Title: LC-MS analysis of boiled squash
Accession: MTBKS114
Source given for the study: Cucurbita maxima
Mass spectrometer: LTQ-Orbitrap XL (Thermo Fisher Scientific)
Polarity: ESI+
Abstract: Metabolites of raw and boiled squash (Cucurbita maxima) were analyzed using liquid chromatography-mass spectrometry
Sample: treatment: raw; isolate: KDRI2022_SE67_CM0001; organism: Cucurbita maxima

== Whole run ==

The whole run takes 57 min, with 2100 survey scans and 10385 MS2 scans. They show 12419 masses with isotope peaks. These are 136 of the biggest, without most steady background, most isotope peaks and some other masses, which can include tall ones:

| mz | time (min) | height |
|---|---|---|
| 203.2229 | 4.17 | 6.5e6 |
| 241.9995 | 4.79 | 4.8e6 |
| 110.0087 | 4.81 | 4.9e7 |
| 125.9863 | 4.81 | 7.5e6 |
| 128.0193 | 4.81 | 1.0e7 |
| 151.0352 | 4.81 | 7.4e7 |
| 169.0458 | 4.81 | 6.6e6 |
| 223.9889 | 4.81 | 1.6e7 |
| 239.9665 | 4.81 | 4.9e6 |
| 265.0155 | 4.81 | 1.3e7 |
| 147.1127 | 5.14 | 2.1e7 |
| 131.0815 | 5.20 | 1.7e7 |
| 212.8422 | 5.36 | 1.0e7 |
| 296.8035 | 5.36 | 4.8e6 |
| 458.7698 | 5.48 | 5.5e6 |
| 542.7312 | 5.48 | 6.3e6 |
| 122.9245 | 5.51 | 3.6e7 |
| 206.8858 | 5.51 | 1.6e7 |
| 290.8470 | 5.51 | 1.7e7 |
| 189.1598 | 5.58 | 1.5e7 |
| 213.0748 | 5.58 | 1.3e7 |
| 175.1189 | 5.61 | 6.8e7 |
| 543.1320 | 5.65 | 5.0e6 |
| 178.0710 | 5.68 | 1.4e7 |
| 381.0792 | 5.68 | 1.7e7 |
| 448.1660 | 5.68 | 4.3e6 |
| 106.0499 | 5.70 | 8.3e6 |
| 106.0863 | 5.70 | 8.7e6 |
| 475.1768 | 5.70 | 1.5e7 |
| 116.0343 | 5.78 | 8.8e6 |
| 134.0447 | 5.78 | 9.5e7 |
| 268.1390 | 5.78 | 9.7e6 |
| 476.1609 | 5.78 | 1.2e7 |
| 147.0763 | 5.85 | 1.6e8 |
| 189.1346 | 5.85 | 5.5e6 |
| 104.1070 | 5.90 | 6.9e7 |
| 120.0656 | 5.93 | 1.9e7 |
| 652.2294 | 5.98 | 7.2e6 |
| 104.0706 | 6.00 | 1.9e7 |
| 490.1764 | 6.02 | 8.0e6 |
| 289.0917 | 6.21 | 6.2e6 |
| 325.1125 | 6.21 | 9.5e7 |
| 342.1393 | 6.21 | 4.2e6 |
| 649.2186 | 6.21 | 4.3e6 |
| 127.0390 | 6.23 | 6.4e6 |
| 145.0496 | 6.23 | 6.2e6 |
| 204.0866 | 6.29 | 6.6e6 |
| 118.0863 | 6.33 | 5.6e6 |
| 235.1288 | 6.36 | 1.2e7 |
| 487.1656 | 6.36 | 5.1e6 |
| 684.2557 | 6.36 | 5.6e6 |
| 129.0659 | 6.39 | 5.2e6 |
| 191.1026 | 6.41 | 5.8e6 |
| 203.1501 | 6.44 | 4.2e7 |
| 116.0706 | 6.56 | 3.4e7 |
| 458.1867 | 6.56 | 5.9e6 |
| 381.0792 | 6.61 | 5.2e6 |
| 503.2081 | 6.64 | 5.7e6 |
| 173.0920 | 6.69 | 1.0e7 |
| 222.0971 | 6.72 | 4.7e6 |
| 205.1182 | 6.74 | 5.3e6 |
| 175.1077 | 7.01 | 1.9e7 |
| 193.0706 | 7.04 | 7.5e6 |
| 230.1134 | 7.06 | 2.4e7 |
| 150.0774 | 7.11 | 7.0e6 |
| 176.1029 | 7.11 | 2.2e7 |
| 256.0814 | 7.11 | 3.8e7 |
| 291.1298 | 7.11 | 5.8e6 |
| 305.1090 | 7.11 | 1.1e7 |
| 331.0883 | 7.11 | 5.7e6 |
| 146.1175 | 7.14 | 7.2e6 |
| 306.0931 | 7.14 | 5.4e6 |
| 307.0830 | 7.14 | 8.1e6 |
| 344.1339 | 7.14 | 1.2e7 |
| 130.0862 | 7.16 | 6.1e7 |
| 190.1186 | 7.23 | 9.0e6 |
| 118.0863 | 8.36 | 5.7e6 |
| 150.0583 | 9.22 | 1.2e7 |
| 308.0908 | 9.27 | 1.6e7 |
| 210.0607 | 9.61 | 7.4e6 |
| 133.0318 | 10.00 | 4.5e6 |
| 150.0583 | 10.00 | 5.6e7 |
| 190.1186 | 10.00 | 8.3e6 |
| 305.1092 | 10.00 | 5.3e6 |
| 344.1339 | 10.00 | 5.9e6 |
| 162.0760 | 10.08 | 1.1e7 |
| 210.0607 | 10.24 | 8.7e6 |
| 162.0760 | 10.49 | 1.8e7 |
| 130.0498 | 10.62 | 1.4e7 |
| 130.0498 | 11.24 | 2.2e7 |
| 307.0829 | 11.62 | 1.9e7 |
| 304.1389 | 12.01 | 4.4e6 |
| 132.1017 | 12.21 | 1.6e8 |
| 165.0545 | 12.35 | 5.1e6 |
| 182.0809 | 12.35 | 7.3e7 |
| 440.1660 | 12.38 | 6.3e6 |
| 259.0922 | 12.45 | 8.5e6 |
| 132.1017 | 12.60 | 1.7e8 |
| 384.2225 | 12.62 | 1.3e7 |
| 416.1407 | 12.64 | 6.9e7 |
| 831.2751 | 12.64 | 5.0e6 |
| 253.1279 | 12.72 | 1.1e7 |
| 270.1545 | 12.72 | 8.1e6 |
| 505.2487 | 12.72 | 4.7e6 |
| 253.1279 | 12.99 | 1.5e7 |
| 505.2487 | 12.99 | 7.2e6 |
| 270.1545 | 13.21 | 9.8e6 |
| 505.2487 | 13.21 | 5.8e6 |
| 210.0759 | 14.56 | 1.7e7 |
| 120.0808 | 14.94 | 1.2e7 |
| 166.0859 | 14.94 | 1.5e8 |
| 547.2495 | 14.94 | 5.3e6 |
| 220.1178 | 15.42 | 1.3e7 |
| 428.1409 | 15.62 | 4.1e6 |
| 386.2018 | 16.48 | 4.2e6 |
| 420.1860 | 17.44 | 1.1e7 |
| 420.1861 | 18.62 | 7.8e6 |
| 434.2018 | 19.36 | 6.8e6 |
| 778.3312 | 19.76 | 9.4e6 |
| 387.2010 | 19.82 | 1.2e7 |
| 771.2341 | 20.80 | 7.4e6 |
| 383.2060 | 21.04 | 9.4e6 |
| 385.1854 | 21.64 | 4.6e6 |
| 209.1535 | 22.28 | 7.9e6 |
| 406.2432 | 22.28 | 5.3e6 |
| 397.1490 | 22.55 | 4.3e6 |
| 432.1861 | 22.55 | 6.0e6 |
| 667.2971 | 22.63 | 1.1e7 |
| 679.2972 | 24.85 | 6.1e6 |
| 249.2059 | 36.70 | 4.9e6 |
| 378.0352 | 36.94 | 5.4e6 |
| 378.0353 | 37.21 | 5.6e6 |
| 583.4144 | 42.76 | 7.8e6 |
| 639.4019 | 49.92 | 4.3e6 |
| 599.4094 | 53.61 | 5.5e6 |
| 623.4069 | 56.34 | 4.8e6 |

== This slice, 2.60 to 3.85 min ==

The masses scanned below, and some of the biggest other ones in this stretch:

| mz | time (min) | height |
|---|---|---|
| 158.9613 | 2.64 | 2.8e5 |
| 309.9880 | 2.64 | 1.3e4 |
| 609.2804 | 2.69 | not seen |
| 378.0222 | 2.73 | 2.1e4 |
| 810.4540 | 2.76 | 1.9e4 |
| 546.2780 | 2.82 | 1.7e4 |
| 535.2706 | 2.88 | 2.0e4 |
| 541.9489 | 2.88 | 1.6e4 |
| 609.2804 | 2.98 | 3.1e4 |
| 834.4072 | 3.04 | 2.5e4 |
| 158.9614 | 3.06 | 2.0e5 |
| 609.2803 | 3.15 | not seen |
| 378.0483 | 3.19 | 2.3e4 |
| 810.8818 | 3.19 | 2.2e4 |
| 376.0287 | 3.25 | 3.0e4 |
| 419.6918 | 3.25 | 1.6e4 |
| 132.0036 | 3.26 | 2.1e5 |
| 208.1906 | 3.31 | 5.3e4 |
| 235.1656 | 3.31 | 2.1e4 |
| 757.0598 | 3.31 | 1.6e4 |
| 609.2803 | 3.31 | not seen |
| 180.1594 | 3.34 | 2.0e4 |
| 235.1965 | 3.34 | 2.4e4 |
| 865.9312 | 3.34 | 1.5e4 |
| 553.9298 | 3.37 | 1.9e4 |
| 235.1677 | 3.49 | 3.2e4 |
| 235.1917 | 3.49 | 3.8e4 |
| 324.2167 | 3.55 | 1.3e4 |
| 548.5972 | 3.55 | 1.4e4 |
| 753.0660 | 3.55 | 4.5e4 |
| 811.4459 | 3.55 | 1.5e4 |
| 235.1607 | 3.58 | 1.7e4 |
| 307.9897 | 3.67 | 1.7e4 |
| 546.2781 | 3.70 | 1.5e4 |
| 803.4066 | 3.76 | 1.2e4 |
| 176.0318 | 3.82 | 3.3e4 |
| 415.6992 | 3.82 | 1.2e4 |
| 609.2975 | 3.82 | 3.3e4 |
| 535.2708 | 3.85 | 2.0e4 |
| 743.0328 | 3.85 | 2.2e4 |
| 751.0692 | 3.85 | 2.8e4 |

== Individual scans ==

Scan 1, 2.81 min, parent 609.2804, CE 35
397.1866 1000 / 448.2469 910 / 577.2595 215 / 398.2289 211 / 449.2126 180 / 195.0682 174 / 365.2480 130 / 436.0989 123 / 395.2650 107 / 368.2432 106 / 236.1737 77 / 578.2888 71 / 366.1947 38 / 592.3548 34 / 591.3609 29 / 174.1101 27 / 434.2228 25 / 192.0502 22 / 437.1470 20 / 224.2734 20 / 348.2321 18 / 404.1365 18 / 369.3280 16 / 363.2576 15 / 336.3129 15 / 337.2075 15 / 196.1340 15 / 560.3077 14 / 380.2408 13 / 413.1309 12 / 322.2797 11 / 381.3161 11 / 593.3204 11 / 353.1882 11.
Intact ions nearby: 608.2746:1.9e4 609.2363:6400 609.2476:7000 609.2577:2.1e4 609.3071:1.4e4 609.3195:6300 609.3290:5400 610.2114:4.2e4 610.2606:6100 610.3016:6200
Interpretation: Best ion formula, uncertain: C33H41N2O9+. This scan alone may not settle the call. Estimated probability 0.72.
Peak formulas, by exact mass: 577.2595 C32H37N2O8+ | 448.2469 C28H34NO4+ | 436.0989 C23H18NO8+ | 397.1866 C20H29O8+ | 368.2432 C20H34NO5+ | 365.2480 C25H33O2+

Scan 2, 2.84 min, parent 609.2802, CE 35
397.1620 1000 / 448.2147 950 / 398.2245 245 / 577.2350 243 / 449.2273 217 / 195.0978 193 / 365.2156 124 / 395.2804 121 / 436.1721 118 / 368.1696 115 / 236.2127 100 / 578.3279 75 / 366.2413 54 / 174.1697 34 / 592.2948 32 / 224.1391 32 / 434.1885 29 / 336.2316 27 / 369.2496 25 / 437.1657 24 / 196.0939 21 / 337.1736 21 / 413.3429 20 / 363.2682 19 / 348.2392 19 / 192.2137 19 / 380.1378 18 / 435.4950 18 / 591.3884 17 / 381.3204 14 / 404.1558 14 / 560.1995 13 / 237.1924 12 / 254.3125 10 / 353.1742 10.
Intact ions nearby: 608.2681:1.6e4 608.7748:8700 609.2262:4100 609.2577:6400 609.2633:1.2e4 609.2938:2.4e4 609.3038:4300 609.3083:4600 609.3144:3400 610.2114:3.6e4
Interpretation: [M+H]+ of C33H40N2O9; best candidate, uncertain: Reserpine, COC(=O)C1C2CC3c4[nH]c5cc(OC)ccc5c4CCN3CC2CC(OC(=O)c2cc(OC)c(OC)c(OC)c2)C1OC. This scan alone may not settle the call. Estimated probability 0.57.
Peak formulas, by exact mass: 449.2273 C23H33N2O7+ | 368.1696 C18H26NO7+ | 366.2413 C24H32NO2+ | 365.2156 C17H33O8+ | 195.0978 C6H15N2O5+
Possible structures for C33H40N2O9 [M+H]+ (probability): Reserpine, COC(=O)C1C2CC3c4[nH]c5cc(OC)ccc5c4CCN3CC2CC(OC(=O)c2cc(OC)c(OC)c(OC)c2)C1OC (57%) | Methoserpidine, COC(=O)C1C2CC3c4[nH]c5ccc(OC)cc5c4CCN3CC2CC(OC(=O)c2cc(OC)c(OC)c(OC)c2)C1OC (19%) | other (24%)

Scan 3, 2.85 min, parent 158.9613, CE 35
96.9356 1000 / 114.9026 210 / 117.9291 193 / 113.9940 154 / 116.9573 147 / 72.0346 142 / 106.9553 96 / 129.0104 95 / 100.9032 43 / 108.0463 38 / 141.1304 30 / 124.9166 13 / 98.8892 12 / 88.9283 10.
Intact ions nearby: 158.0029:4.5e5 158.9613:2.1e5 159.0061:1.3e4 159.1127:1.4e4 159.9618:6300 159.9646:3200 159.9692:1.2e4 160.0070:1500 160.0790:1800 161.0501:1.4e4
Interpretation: Reads as salt cluster ion. Estimated probability 0.65.

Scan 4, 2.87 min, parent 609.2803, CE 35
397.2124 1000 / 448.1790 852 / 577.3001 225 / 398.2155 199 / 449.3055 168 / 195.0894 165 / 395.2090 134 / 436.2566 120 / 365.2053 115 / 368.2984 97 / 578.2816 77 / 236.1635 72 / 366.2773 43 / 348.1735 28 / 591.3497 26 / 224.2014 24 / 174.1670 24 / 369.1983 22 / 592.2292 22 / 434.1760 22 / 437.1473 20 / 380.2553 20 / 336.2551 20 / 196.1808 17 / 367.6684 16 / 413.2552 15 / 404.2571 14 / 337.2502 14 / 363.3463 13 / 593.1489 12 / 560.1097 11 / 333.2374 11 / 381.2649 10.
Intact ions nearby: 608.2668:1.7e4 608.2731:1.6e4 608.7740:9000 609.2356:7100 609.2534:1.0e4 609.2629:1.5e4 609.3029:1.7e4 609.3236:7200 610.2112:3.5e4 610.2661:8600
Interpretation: [M+H]+ of C33H40N2O9; best candidate, uncertain: Reserpine, COC(=O)C1C2CC3c4[nH]c5cc(OC)ccc5c4CCN3CC2CC(OC(=O)c2cc(OC)c(OC)c(OC)c2)C1OC. Estimated probability 0.56.
Peak formulas, by exact mass: 449.3055 C30H41O3+ | 448.1790 C26H26NO6+ | 366.2773 C25H36NO+ | 365.2053 C19H29N2O5+ | 236.1635 C14H22NO2+
Possible structures for C33H40N2O9 [M+H]+ (probability): Reserpine, COC(=O)C1C2CC3c4[nH]c5cc(OC)ccc5c4CCN3CC2CC(OC(=O)c2cc(OC)c(OC)c(OC)c2)C1OC (56%) | Methoserpidine, COC(=O)C1C2CC3c4[nH]c5ccc(OC)cc5c4CCN3CC2CC(OC(=O)c2cc(OC)c(OC)c(OC)c2)C1OC (7%) | other (37%)

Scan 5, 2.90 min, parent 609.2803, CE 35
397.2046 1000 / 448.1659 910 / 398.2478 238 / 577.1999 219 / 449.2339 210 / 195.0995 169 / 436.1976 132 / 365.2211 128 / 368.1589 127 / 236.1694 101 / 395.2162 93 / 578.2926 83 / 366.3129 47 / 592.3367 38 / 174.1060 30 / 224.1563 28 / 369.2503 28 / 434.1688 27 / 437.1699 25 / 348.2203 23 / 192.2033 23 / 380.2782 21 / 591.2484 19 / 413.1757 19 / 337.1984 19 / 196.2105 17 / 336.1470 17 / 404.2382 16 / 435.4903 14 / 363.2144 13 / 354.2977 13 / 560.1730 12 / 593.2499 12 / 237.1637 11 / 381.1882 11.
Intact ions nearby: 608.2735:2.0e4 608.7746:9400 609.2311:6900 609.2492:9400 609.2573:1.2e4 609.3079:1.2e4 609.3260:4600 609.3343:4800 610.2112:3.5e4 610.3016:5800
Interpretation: [M+H]+ of C33H40N2O9; best candidate, uncertain: Reserpine, COC(=O)C1C2CC3c4[nH]c5cc(OC)ccc5c4CCN3CC2CC(OC(=O)c2cc(OC)c(OC)c(OC)c2)C1OC. Estimated probability 0.56.
Peak formulas, by exact mass: 449.2339 C28H33O5+ | 436.1976 C22H30NO8+ | 398.2478 C28H32NO+ | 395.2162 C20H31N2O6+ | 365.2211 C23H29N2O2+ | 195.0995 C6H15N2O5+
Possible structures for C33H40N2O9 [M+H]+ (probability): Reserpine, COC(=O)C1C2CC3c4[nH]c5cc(OC)ccc5c4CCN3CC2CC(OC(=O)c2cc(OC)c(OC)c(OC)c2)C1OC (56%) | other (44%)

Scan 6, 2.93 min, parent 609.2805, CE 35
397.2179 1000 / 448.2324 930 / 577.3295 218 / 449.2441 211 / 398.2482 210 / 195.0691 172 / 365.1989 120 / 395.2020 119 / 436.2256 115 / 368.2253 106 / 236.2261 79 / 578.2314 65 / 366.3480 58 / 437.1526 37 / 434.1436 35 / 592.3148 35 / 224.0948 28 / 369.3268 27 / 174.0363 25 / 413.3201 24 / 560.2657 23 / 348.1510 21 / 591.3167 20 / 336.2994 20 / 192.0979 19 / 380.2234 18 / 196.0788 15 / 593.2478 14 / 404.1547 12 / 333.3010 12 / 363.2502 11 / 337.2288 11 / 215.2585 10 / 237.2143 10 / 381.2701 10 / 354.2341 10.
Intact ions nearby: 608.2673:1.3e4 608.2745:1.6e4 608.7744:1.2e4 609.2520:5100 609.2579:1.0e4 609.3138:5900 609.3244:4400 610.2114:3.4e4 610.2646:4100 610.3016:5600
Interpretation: Best ion formula, uncertain: C33H41N2O9+. Estimated probability 0.87.
Peak formulas, by exact mass: 448.2324 C24H34NO7+ | 436.2256 C30H30NO2+ | 398.2482 C28H32NO+

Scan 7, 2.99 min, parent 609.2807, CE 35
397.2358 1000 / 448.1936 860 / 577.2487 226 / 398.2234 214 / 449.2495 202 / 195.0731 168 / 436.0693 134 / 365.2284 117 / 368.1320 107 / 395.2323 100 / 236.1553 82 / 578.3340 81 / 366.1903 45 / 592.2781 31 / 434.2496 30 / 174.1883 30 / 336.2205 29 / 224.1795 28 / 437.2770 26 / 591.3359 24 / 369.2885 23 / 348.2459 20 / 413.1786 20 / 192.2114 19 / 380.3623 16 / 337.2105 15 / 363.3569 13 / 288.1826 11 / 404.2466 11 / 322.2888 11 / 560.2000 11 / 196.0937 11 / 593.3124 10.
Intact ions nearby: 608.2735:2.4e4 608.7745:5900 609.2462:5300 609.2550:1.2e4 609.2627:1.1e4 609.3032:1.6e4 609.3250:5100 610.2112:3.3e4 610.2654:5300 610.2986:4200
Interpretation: [M+H]+ of C33H40N2O9; best candidate, uncertain: Reserpine, COC(=O)C1C2CC3c4[nH]c5cc(OC)ccc5c4CCN3CC2CC(OC(=O)c2cc(OC)c(OC)c(OC)c2)C1OC. This scan alone may not settle the call. Estimated probability 0.52.
Peak formulas, by exact mass: 395.2323 C24H31N2O3+ | 368.1320 C17H22NO8+ | 366.1903 C19H28NO6+
Possible structures for C33H40N2O9 [M+H]+ (probability): Reserpine, COC(=O)C1C2CC3c4[nH]c5cc(OC)ccc5c4CCN3CC2CC(OC(=O)c2cc(OC)c(OC)c(OC)c2)C1OC (52%) | Methoserpidine, COC(=O)C1C2CC3c4[nH]c5ccc(OC)cc5c4CCN3CC2CC(OC(=O)c2cc(OC)c(OC)c(OC)c2)C1OC (14%) | other (34%)

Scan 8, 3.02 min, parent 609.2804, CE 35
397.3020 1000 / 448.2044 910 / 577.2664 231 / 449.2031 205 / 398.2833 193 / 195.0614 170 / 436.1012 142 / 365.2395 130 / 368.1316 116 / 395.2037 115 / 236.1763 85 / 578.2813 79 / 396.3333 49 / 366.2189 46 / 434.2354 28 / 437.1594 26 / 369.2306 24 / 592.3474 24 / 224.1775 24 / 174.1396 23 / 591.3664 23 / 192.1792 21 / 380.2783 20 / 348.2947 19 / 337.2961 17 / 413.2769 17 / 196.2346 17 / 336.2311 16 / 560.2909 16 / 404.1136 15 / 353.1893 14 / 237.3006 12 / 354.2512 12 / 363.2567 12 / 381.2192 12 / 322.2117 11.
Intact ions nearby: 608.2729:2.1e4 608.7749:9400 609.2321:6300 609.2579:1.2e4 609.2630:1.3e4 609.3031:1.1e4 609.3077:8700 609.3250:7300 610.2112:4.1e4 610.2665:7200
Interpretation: Best ion formula, uncertain: C33H41N2O9+. Estimated probability 0.90.
Peak formulas, by exact mass: 436.1012 C23H18NO8+ | 398.2833 C29H36N+ | 368.1316 C17H22NO8+ | 195.0614 C5H11N2O6+

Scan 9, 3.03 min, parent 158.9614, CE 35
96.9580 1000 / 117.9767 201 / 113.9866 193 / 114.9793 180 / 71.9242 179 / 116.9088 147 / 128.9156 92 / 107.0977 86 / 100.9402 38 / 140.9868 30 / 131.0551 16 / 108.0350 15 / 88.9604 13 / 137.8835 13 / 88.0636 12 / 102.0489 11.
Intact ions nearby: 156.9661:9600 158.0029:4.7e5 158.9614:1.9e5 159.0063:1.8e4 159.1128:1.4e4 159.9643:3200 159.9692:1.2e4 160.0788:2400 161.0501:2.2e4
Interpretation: Reads as salt cluster ion. Estimated probability 0.65.

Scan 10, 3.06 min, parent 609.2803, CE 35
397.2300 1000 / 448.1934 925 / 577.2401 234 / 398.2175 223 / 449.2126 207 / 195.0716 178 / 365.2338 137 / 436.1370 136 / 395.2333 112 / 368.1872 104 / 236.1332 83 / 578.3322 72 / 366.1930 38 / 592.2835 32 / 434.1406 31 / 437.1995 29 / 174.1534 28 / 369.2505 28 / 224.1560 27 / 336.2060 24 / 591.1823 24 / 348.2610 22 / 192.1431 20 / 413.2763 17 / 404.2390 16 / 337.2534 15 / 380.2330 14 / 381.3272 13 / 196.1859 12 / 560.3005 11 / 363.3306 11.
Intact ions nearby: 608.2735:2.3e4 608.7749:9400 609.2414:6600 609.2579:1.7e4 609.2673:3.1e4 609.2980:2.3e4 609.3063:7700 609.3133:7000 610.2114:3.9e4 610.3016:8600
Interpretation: The ion is C33H41N2O9+. This scan alone may not settle the call. Estimated probability 0.94.
Peak formulas, by exact mass: 436.1370 C24H22NO7+ | 398.2175 C20H32NO7+ | 368.1872 C22H26NO4+ | 365.2338 C21H33O5+

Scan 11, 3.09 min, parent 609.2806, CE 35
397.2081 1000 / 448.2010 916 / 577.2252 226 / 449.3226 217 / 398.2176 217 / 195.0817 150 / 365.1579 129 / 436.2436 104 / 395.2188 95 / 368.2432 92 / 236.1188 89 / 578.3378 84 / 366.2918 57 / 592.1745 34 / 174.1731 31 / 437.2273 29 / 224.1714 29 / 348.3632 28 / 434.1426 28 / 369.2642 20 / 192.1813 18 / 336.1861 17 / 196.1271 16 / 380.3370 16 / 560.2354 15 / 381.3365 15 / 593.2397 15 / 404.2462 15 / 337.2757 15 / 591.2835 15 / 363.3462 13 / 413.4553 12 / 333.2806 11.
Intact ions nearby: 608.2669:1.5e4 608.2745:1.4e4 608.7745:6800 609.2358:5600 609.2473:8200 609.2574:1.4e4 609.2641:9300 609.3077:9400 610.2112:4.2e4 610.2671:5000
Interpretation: Tentatively Reserpine, COC(=O)C1C2CC3c4[nH]c5cc(OC)ccc5c4CCN3CC2CC(OC(=O)c2cc(OC)c(OC)c(OC)c2)C1OC or a related isomer (C33H40N2O9, [M+H]+). Estimated probability 0.52.
Peak formulas, by exact mass: 398.2176 C20H32NO7+ | 368.2432 C20H34NO5+ | 195.0817 C14H11O+
Possible structures for C33H40N2O9 [M+H]+ (probability): Reserpine, COC(=O)C1C2CC3c4[nH]c5cc(OC)ccc5c4CCN3CC2CC(OC(=O)c2cc(OC)c(OC)c(OC)c2)C1OC (32%) | Methoserpidine, COC(=O)C1C2CC3c4[nH]c5ccc(OC)cc5c4CCN3CC2CC(OC(=O)c2cc(OC)c(OC)c(OC)c2)C1OC (23%) | COC(=O)C1C2CC3c4[nH]c5cc(CO)ccc5c4CCN3CC2CC(OC(=O)c2cc(OC)c(OC)c(OC)c2)C1OC (4%) | COC(=O)C1C2CC3C4N=c5cc(OC)ccc5=C4CCN3CC2CC(OC(=O)c2cc(OC)c(OC)c(OC)c2)C1OC (4%) | other (37%)

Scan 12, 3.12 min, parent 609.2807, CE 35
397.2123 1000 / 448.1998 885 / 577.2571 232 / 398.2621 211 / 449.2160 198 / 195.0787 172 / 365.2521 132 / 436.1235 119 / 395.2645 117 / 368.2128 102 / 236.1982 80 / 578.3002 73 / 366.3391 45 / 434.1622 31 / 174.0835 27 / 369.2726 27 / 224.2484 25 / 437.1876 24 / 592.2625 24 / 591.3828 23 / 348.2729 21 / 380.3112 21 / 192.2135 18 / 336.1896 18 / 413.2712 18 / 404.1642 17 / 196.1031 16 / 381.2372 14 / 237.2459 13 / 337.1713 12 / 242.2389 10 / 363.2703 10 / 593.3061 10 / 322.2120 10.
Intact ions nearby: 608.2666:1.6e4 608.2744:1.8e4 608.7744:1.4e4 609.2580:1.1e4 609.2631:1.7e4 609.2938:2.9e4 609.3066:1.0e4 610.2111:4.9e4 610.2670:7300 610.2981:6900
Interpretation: [M+H]+ of C33H40N2O9; best candidate, uncertain: Reserpine, COC(=O)C1C2CC3c4[nH]c5cc(OC)ccc5c4CCN3CC2CC(OC(=O)c2cc(OC)c(OC)c(OC)c2)C1OC. Estimated probability 0.56.
Peak formulas, by exact mass: 577.2571 C32H37N2O8+ | 449.2160 C24H33O8+ | 195.0787 C14H11O+
Possible structures for C33H40N2O9 [M+H]+ (probability): Reserpine, COC(=O)C1C2CC3c4[nH]c5cc(OC)ccc5c4CCN3CC2CC(OC(=O)c2cc(OC)c(OC)c(OC)c2)C1OC (56%) | Methoserpidine, COC(=O)C1C2CC3c4[nH]c5ccc(OC)cc5c4CCN3CC2CC(OC(=O)c2cc(OC)c(OC)c(OC)c2)C1OC (17%) | COC(=O)C1C2CC3c4[nH]c5cc(CO)ccc5c4CCN3CC2CC(OC(=O)c2cc(OC)c(OC)c(OC)c2)C1OC (4%) | COC(=O)C1C2CC3C4N=c5cc(OC)ccc5=C4CCN3CC2CC(OC(=O)c2cc(OC)c(OC)c(OC)c2)C1OC (3%) | other (20%)

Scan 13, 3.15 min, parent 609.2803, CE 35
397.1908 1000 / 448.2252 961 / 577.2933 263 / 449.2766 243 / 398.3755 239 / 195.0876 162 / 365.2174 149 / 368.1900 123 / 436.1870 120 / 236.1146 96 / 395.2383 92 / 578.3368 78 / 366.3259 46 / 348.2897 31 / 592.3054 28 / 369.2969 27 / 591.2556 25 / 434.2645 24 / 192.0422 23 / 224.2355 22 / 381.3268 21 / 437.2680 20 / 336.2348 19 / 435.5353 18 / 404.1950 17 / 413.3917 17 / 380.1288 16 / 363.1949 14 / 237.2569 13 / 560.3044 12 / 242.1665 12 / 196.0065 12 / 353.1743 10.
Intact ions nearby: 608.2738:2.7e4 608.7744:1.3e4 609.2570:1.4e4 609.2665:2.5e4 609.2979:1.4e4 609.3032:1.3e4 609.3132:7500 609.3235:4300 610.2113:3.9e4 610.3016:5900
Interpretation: [M+H]+ of C33H40N2O9; best candidate, uncertain: Reserpine, COC(=O)C1C2CC3c4[nH]c5cc(OC)ccc5c4CCN3CC2CC(OC(=O)c2cc(OC)c(OC)c(OC)c2)C1OC. This scan alone may not settle the call. Estimated probability 0.58.
Peak formulas, by exact mass: 448.2252 C31H30NO2+ | 397.1908 C26H25N2O2+ | 368.1900 C15H30NO9+ | 365.2174 C17H33O8+ | 236.1146 C9H18NO6+ | 195.0876 C7H15O6+
Possible structures for C33H40N2O9 [M+H]+ (probability): Reserpine, COC(=O)C1C2CC3c4[nH]c5cc(OC)ccc5c4CCN3CC2CC(OC(=O)c2cc(OC)c(OC)c(OC)c2)C1OC (58%) | Methoserpidine, COC(=O)C1C2CC3c4[nH]c5ccc(OC)cc5c4CCN3CC2CC(OC(=O)c2cc(OC)c(OC)c(OC)c2)C1OC (6%) | other (36%)

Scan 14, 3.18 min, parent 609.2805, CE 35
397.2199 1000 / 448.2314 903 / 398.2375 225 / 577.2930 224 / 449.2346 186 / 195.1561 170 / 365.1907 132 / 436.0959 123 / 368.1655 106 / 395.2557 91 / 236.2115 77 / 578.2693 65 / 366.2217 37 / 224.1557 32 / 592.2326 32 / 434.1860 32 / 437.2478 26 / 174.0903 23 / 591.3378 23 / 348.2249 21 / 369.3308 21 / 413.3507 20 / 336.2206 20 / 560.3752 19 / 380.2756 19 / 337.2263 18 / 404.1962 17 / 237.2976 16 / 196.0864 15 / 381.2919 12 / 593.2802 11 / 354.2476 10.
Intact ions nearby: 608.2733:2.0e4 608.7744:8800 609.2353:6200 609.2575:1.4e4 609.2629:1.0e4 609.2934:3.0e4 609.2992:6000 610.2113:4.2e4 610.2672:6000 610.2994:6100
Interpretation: Best ion formula, uncertain: C33H41N2O9+.

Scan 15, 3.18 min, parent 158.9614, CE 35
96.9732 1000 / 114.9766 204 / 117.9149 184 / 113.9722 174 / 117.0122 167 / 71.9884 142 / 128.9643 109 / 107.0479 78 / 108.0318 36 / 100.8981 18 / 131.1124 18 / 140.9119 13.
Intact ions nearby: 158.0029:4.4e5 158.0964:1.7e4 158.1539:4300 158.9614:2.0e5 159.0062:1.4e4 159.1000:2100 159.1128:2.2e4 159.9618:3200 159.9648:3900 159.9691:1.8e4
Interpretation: Reads as salt cluster ion. Estimated probability 0.65.

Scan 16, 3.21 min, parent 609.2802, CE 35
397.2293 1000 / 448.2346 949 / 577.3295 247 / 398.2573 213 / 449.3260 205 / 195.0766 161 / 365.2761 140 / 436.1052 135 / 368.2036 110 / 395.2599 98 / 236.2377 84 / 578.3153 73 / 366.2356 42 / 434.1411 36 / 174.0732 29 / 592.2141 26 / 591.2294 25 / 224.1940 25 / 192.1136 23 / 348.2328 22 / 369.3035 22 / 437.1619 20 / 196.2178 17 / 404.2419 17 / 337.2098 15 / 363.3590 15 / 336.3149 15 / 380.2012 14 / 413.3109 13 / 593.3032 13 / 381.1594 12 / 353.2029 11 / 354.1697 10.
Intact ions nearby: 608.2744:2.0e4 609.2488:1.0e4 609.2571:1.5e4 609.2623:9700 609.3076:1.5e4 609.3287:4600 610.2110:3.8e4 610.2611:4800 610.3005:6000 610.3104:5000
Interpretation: [M+H]+ of C33H40N2O9; best candidate, uncertain: Reserpine, COC(=O)C1C2CC3c4[nH]c5cc(OC)ccc5c4CCN3CC2CC(OC(=O)c2cc(OC)c(OC)c(OC)c2)C1OC. This scan alone may not settle the call. Estimated probability 0.52.
Peak formulas, by exact mass: 448.2346 C24H34NO7+ | 436.1052 C23H18NO8+ | 397.2293 C27H29N2O+ | 395.2599 C26H35O3+ | 236.2377 C16H30N+ | 195.0766 C9H11N2O3+
Possible structures for C33H40N2O9 [M+H]+ (probability): Reserpine, COC(=O)C1C2CC3c4[nH]c5cc(OC)ccc5c4CCN3CC2CC(OC(=O)c2cc(OC)c(OC)c(OC)c2)C1OC (52%) | Methoserpidine, COC(=O)C1C2CC3c4[nH]c5ccc(OC)cc5c4CCN3CC2CC(OC(=O)c2cc(OC)c(OC)c(OC)c2)C1OC (15%) | COC(=O)C1=C(OC)C(OC(=O)c2cc(OC)c(OC)c(OC)c2)CC2CN3CCC4c5ccc(OC)cc5NC4C3CC12 (4%) | other (29%)

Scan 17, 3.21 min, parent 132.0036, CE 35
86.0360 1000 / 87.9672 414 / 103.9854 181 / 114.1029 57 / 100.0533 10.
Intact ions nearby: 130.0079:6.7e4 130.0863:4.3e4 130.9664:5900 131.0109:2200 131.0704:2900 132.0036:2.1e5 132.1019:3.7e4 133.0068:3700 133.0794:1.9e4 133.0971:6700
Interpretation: Reads as inorganic or metal-containing ion. This scan alone may not settle the call. Estimated probability 0.77.

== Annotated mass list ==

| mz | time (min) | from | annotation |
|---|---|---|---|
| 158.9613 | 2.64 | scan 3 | probably a salt cluster ion |
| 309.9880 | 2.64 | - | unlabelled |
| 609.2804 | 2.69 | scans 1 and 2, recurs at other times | tentatively Reserpine, C33H40N2O9 [M+H]+, often an added standard (not in the survey scan, so doubtful) (perhaps background, or a peak's tail) |
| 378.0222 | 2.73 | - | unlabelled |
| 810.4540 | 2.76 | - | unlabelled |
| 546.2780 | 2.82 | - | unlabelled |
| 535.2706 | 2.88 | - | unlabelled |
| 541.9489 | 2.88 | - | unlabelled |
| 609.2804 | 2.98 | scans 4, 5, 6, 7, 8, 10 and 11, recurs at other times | tentatively Reserpine, C33H40N2O9 [M+H]+, often an added standard (perhaps background, or a peak's tail) |
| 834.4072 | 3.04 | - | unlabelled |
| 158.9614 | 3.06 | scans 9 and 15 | probably a salt cluster ion |
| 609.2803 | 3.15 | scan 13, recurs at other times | tentatively Reserpine, C33H40N2O9 [M+H]+, often an added standard (not in the survey scan, so doubtful) (perhaps background, or a peak's tail) |
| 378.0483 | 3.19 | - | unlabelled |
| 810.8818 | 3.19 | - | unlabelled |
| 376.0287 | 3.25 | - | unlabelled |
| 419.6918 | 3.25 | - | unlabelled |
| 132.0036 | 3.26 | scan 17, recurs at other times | probably an inorganic or metal-containing ion (perhaps background, or a peak's tail) |
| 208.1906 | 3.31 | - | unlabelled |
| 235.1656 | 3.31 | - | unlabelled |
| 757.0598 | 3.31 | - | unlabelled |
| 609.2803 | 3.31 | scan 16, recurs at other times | tentatively Reserpine, C33H40N2O9 [M+H]+, often an added standard (not in the survey scan, so doubtful) (perhaps background, or a peak's tail) |
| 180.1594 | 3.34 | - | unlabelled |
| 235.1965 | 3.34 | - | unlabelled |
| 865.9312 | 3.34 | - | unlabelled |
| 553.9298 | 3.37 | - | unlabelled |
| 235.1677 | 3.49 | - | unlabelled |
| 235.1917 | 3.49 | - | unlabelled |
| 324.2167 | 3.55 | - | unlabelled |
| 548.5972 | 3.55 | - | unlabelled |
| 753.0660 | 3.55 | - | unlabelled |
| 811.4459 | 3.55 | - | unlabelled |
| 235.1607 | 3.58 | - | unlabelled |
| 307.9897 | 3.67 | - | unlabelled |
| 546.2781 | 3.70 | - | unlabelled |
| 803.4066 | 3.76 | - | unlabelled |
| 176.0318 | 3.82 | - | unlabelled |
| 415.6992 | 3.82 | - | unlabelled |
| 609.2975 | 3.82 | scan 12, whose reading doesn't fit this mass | unlabelled |
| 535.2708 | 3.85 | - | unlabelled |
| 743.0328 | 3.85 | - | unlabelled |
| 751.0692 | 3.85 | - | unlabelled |